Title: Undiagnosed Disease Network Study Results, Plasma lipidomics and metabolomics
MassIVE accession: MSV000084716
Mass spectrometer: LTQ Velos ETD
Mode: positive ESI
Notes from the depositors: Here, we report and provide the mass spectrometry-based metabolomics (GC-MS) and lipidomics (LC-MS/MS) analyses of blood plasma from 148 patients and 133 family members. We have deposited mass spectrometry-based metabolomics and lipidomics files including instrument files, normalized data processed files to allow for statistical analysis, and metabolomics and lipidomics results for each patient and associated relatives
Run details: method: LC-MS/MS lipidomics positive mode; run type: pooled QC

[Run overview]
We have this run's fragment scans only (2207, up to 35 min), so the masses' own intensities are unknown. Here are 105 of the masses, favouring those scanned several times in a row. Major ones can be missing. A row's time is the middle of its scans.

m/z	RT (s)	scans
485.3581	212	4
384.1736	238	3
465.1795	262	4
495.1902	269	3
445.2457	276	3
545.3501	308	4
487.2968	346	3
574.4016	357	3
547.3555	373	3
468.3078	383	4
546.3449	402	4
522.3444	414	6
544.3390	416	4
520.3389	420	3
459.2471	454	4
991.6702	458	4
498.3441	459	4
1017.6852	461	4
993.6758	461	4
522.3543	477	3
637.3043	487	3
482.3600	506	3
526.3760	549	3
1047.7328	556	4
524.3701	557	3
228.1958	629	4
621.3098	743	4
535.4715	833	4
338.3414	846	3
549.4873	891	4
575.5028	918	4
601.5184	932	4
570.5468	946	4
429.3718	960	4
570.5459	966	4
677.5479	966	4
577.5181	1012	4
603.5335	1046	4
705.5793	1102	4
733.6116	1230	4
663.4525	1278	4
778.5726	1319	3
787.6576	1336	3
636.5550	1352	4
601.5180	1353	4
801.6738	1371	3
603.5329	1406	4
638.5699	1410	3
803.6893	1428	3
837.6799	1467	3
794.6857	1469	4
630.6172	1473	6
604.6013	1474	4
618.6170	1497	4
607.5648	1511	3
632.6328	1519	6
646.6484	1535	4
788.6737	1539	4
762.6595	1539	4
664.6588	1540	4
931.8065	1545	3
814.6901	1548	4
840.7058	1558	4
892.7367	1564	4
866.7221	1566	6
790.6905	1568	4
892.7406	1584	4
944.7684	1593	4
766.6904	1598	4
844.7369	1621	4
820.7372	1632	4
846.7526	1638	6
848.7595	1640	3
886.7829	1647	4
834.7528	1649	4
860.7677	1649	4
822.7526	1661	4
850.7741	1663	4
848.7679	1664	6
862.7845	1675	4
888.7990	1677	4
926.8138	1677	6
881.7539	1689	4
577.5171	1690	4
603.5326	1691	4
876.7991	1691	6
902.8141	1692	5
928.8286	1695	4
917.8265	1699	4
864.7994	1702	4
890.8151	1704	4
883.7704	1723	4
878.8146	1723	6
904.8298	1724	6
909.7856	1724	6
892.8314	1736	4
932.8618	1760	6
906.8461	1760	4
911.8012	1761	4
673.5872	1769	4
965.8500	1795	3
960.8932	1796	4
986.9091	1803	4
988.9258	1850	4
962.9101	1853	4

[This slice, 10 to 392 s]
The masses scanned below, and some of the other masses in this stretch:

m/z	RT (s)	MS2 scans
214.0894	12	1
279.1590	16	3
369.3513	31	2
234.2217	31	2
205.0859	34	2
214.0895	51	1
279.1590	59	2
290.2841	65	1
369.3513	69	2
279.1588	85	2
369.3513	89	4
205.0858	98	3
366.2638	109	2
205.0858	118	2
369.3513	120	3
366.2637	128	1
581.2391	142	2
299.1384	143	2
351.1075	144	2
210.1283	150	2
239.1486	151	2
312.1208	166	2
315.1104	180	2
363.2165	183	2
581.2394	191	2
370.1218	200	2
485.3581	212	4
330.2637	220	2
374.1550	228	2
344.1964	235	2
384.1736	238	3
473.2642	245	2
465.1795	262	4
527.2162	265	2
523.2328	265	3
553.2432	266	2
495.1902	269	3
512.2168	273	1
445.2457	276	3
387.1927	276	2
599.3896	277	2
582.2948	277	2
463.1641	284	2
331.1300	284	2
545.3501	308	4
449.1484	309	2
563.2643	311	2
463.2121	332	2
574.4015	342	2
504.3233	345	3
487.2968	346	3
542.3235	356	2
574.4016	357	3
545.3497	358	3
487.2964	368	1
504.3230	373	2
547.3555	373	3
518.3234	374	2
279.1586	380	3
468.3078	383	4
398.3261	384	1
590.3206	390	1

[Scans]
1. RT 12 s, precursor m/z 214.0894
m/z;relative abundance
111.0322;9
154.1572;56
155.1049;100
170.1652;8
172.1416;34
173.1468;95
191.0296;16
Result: Tentative composition C10H16NO2S+. This scan alone may not settle the call. Much of the strong signal is not assigned to this ion.

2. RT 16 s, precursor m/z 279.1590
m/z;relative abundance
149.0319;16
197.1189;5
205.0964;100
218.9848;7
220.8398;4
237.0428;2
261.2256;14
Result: Tentative composition C16H23O4+. This scan alone may not settle the call. Much of the strong signal is not assigned to this ion.

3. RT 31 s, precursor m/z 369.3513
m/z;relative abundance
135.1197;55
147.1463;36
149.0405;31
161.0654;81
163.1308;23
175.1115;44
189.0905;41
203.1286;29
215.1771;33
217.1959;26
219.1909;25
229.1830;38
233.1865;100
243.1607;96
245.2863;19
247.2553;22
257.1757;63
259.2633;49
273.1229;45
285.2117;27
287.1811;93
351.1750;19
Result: Composition C27H45+; not identified further. This scan alone may not settle the call. Much of the strong signal is not assigned to this ion.

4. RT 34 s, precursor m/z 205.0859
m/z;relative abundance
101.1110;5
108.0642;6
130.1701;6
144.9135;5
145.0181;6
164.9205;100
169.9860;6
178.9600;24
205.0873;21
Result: Tentative composition C12H13O3+. This scan alone may not settle the call.

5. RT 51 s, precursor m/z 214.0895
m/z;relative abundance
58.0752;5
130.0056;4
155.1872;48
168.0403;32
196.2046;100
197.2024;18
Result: Tentative composition C10H16NO2S+. This scan alone may not settle the call. Much of the strong signal is not assigned to this ion.

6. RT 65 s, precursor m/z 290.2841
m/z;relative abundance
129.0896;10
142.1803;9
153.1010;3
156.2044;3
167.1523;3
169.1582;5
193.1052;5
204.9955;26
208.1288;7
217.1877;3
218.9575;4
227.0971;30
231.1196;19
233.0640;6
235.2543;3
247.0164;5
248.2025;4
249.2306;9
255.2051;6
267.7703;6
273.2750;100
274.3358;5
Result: Composition C20H36N+; not identified further. This scan alone may not settle the call. Much of the strong signal is not assigned to this ion.

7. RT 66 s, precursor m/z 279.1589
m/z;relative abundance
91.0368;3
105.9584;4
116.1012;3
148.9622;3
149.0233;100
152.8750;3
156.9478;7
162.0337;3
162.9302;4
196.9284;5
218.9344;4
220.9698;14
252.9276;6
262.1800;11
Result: Ion C16H23O4+, likely [M+H]+ of C16H22O4; structure open. (p = 0.91). Class: Benzene and substituted derivatives. This scan alone may not settle the call.
Fragment ions:
  149.0233 C8H5O3+

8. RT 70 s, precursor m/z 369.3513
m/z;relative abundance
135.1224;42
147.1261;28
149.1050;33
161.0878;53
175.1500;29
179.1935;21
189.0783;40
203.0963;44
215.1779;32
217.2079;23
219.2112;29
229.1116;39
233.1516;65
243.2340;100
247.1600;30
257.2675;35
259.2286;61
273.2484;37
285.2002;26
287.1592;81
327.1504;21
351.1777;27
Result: Composition C27H45+; not identified further. This scan alone may not settle the call. Much of the strong signal is not assigned to this ion.

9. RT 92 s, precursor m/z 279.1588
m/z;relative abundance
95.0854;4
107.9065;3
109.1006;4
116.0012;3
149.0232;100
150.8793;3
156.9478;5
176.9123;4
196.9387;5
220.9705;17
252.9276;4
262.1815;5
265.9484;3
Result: Ion C16H23O4+, likely [M+H]+ of C16H22O4; structure open. (p = 0.94). Class: Benzene and substituted derivatives.
Fragment ions:
  149.0232 C8H5O3+

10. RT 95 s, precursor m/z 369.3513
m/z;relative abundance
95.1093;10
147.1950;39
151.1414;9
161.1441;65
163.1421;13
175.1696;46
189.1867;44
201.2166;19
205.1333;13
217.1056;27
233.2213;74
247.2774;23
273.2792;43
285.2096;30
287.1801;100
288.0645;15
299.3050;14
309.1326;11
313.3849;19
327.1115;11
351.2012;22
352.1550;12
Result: Composition C27H45+; not identified further. This scan alone may not settle the call. Much of the strong signal is not assigned to this ion.

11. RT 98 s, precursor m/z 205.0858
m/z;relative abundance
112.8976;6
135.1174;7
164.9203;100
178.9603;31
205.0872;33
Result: Reads as inorganic or metal-containing ion. This scan alone may not settle the call. (p = 0.78)

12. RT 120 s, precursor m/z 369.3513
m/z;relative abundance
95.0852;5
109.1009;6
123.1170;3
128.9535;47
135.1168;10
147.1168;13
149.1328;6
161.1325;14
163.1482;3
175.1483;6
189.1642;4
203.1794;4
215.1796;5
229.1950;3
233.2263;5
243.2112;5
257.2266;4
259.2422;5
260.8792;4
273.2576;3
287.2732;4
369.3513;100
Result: Tentatively Cholesterol, CC(C)CCCC(C)C1CCC2C3CC=C4CC(O)CCC4(C)C3CCC12C (C27H46O, [M+H-H2O]+). (p = 0.59). Class: Steroids and steroid derivatives.
Structure candidates for C27H46O [M+H-H2O]+, most likely first:
  Cholesterol, CC(C)CCCC(C)C1CCC2C3CC=C4CC(O)CCC4(C)C3CCC12C (59%)
  other (41%)
Fragment ions:
  95.0852 C7H11+
  109.1009 C8H13+
  123.1170 C9H15+
  135.1168 C10H15+
  147.1168 C11H15+
  149.1328 C11H17+
  161.1325 C12H17+
  163.1482 C12H19+
  175.1483 C13H19+
  189.1642 C14H21+
  203.1794 C15H23+
  215.1796 C16H23+
  229.1950 C17H25+
  233.2263 C17H29+
  243.2112 C18H27+
  257.2266 C19H29+
  259.2422 C19H31+
  273.2576 C20H33+ loss of C7H12
  287.2732 C21H35+ loss of C6H10
  369.3513 precursor

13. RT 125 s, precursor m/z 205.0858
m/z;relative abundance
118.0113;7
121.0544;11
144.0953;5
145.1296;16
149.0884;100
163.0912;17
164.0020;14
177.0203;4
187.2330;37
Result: Tentative composition C12H13O3+. This scan alone may not settle the call. Much of the strong signal is not assigned to this ion.

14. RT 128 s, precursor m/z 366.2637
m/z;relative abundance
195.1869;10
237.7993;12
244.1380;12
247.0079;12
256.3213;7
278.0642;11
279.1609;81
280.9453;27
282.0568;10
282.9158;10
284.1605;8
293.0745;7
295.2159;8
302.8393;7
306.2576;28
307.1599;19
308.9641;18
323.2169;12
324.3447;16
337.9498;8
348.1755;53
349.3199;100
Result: Tentative composition C21H36NO4+. This scan alone may not settle the call. Much of the strong signal is not assigned to this ion.

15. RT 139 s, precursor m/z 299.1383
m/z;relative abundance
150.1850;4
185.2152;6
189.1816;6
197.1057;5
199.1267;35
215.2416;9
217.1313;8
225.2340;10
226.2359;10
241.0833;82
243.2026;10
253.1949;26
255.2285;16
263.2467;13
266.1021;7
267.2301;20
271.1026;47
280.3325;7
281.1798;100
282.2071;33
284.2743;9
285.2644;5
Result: Tentative composition C17H19N2O3+. This scan alone may not settle the call. Much of the strong signal is not assigned to this ion.

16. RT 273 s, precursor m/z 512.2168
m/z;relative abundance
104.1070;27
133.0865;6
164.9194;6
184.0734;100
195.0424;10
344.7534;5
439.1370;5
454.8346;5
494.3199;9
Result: By mass alone: 104.1070 C5H14NO+. Possible markers: 104.1070 (choline). Ranked ion formulas (unconfirmed): C30H30N3O5+, score 0.19. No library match.

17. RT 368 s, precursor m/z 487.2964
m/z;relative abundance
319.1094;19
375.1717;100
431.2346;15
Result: Tentatively CC(C)(C)c1cc2c(c(C(C)(C)C)c1)OP(=O)(O)Oc1c(cc(C(C)(C)C)cc1C(C)(C)C)C2 (C29H43O4P, [M+H]+). (p = 0.54). Class: Organic phosphoric acids and derivatives.
Structure candidates for C29H43O4P [M+H]+, most likely first:
  CC(C)(C)c1cc2c(c(C(C)(C)C)c1)OP(=O)(O)Oc1c(cc(C(C)(C)C)cc1C(C)(C)C)C2 (54%)
  CC(C)(C)c1ccc2c(C(C)(C)C)c1Cc1c(C(C)(C)C)ccc(c1C(C)(C)C)OP(=O)(O)O2 (4%)
  COP1(=O)Oc2c(cc(C(C)(C)C)cc2C(C)(C)C)-c2cc(C(C)(C)C)cc(C(C)(C)C)c2O1 (4%)
  CC(C)(C)c1cc2c(c(C(C)(C)C)c1)Cc1c(cc(C(C)(C)C)cc1C(C)(C)C)OP(=O)(O)O2 (4%)
  other (34%)
Fragment ions:
  319.1094 C17H20O4P+
  375.1717 C21H28O4P+
  431.2346 C25H36O4P+ loss of C4H8

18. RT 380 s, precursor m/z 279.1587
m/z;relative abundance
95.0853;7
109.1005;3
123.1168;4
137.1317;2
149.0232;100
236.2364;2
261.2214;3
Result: Tentatively Dibutyl phthalate, CCCCOC(=O)c1ccccc1C(=O)OCCCC or a related isomer (C16H22O4, [M+H]+). (p = 0.51). Class: Benzene and substituted derivatives.
Fragment ions:
  95.0853 C7H11+
  149.0232 C8H5O3+

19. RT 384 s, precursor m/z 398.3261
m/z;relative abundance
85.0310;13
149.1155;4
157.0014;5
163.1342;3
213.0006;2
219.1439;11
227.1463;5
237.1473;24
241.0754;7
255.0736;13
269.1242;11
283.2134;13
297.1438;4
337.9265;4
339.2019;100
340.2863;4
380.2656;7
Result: Tentative composition C23H44NO4+. Much of the strong signal is not assigned to this ion.

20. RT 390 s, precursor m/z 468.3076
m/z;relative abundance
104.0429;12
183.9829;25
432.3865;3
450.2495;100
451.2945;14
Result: Tentative composition C22H47NO7P+. This scan alone may not settle the call. Much of the strong signal is not assigned to this ion.

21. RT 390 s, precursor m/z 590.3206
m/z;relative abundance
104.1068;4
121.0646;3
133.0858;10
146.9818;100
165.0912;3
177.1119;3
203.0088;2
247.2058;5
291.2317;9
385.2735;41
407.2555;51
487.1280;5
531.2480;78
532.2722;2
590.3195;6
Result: Probably LPC 22:6, C30H50NO7P, as [M+Na]+. (p = 0.76).
Fragment ions:
  146.9818 C2H5NaO4P+
  247.2058 C17H27O+
  291.2317 C19H31O2+
  385.2735 C25H37O3+
  531.2480 C27H41NaO7P+ loss of C3H9N
  590.3195 precursor

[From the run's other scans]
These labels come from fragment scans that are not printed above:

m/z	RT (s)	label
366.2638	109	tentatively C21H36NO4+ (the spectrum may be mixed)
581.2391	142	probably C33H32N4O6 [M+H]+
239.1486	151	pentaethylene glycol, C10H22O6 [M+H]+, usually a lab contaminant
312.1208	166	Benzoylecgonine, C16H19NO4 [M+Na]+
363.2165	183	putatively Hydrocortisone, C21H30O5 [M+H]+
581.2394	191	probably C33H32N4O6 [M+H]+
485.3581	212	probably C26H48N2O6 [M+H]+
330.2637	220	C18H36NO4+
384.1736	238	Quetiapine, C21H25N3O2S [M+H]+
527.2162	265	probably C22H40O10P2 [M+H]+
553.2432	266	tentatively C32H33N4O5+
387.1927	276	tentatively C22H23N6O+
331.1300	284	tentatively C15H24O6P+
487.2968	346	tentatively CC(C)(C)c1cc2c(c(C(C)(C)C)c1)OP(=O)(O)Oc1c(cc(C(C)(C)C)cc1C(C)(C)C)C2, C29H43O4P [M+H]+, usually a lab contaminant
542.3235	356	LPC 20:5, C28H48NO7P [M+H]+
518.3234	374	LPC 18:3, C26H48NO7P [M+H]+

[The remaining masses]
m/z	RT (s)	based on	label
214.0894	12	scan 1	tentatively C10H16NO2S+ (the spectrum may be mixed)
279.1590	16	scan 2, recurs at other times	tentatively C16H23O4+ (the spectrum may be mixed) (perhaps background, or a peak's tail)
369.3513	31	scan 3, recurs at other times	probably C27H45+ (the spectrum may be mixed) (perhaps background, or a peak's tail)
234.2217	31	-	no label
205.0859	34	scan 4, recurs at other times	tentatively C12H13O3+ (perhaps background, or a peak's tail)
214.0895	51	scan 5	tentatively C10H16NO2S+ (the spectrum may be mixed)
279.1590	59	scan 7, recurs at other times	probably C16H22O4 [M+H]+ (perhaps background, or a peak's tail)
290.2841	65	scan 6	probably C20H36N+ (the spectrum may be mixed)
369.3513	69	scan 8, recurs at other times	probably C27H45+ (the spectrum may be mixed) (perhaps background, or a peak's tail)
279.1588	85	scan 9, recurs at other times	probably C16H22O4 [M+H]+ (perhaps background, or a peak's tail)
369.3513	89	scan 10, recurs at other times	probably C27H45+ (the spectrum may be mixed) (perhaps background, or a peak's tail)
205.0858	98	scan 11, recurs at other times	probably an inorganic or metal-containing ion (perhaps background, or a peak's tail)
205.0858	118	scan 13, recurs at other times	tentatively C12H13O3+ (the spectrum may be mixed) (perhaps background, or a peak's tail)
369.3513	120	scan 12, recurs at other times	tentatively Cholesterol, C27H46O [M+H-H2O]+ (perhaps background, or a peak's tail)
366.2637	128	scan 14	tentatively C21H36NO4+ (the spectrum may be mixed)
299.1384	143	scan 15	tentatively C17H19N2O3+ (the spectrum may be mixed)
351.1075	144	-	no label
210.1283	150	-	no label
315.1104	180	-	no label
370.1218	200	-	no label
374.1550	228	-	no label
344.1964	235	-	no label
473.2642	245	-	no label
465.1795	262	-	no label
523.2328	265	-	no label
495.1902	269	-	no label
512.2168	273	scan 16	no label
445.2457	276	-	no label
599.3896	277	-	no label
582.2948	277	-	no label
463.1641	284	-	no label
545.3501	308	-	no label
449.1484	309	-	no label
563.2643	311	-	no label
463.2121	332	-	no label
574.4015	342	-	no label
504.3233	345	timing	probably [M+NH4]+ of the molecule that gives 487.2968 (C29H43O4P), usually a lab contaminant
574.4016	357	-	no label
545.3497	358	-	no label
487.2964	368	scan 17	tentatively CC(C)(C)c1cc2c(c(C(C)(C)C)c1)OP(=O)(O)Oc1c(cc(C(C)(C)C)cc1C(C)(C)C)C2, C29H43O4P [M+H]+, usually a lab contaminant
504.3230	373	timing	probably [M+NH4]+ of the molecule that gives 487.2964 (C29H43O4P), usually a lab contaminant
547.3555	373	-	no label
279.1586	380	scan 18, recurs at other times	tentatively Dibutyl phthalate or an isomer, C16H22O4 [M+H]+, usually a lab contaminant (perhaps background, or a peak's tail)
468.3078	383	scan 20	tentatively C22H47NO7P+ (the spectrum may be mixed)
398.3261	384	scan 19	tentatively C23H44NO4+ (the spectrum may be mixed)
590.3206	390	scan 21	likely LPC 22:6, C30H50NO7P [M+Na]+

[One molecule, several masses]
- At 346 s, 2 masses probably come from one molecule, tentatively CC(C)(C)c1cc2c(c(C(C)(C)C)c1)OP(=O)(O)Oc1c(cc(C(C)(C)C)cc1C(C)(C)C)C2 (C29H43O4P), usually a lab contaminant: 487.2968 [M+H]+ and 504.3233 [M+NH4]+.
- At 368 s, 2 masses probably come from one molecule, tentatively CC(C)(C)c1cc2c(c(C(C)(C)C)c1)OP(=O)(O)Oc1c(cc(C(C)(C)C)cc1C(C)(C)C)C2 (C29H43O4P), usually a lab contaminant: 487.2964 [M+H]+ and 504.3230 [M+NH4]+.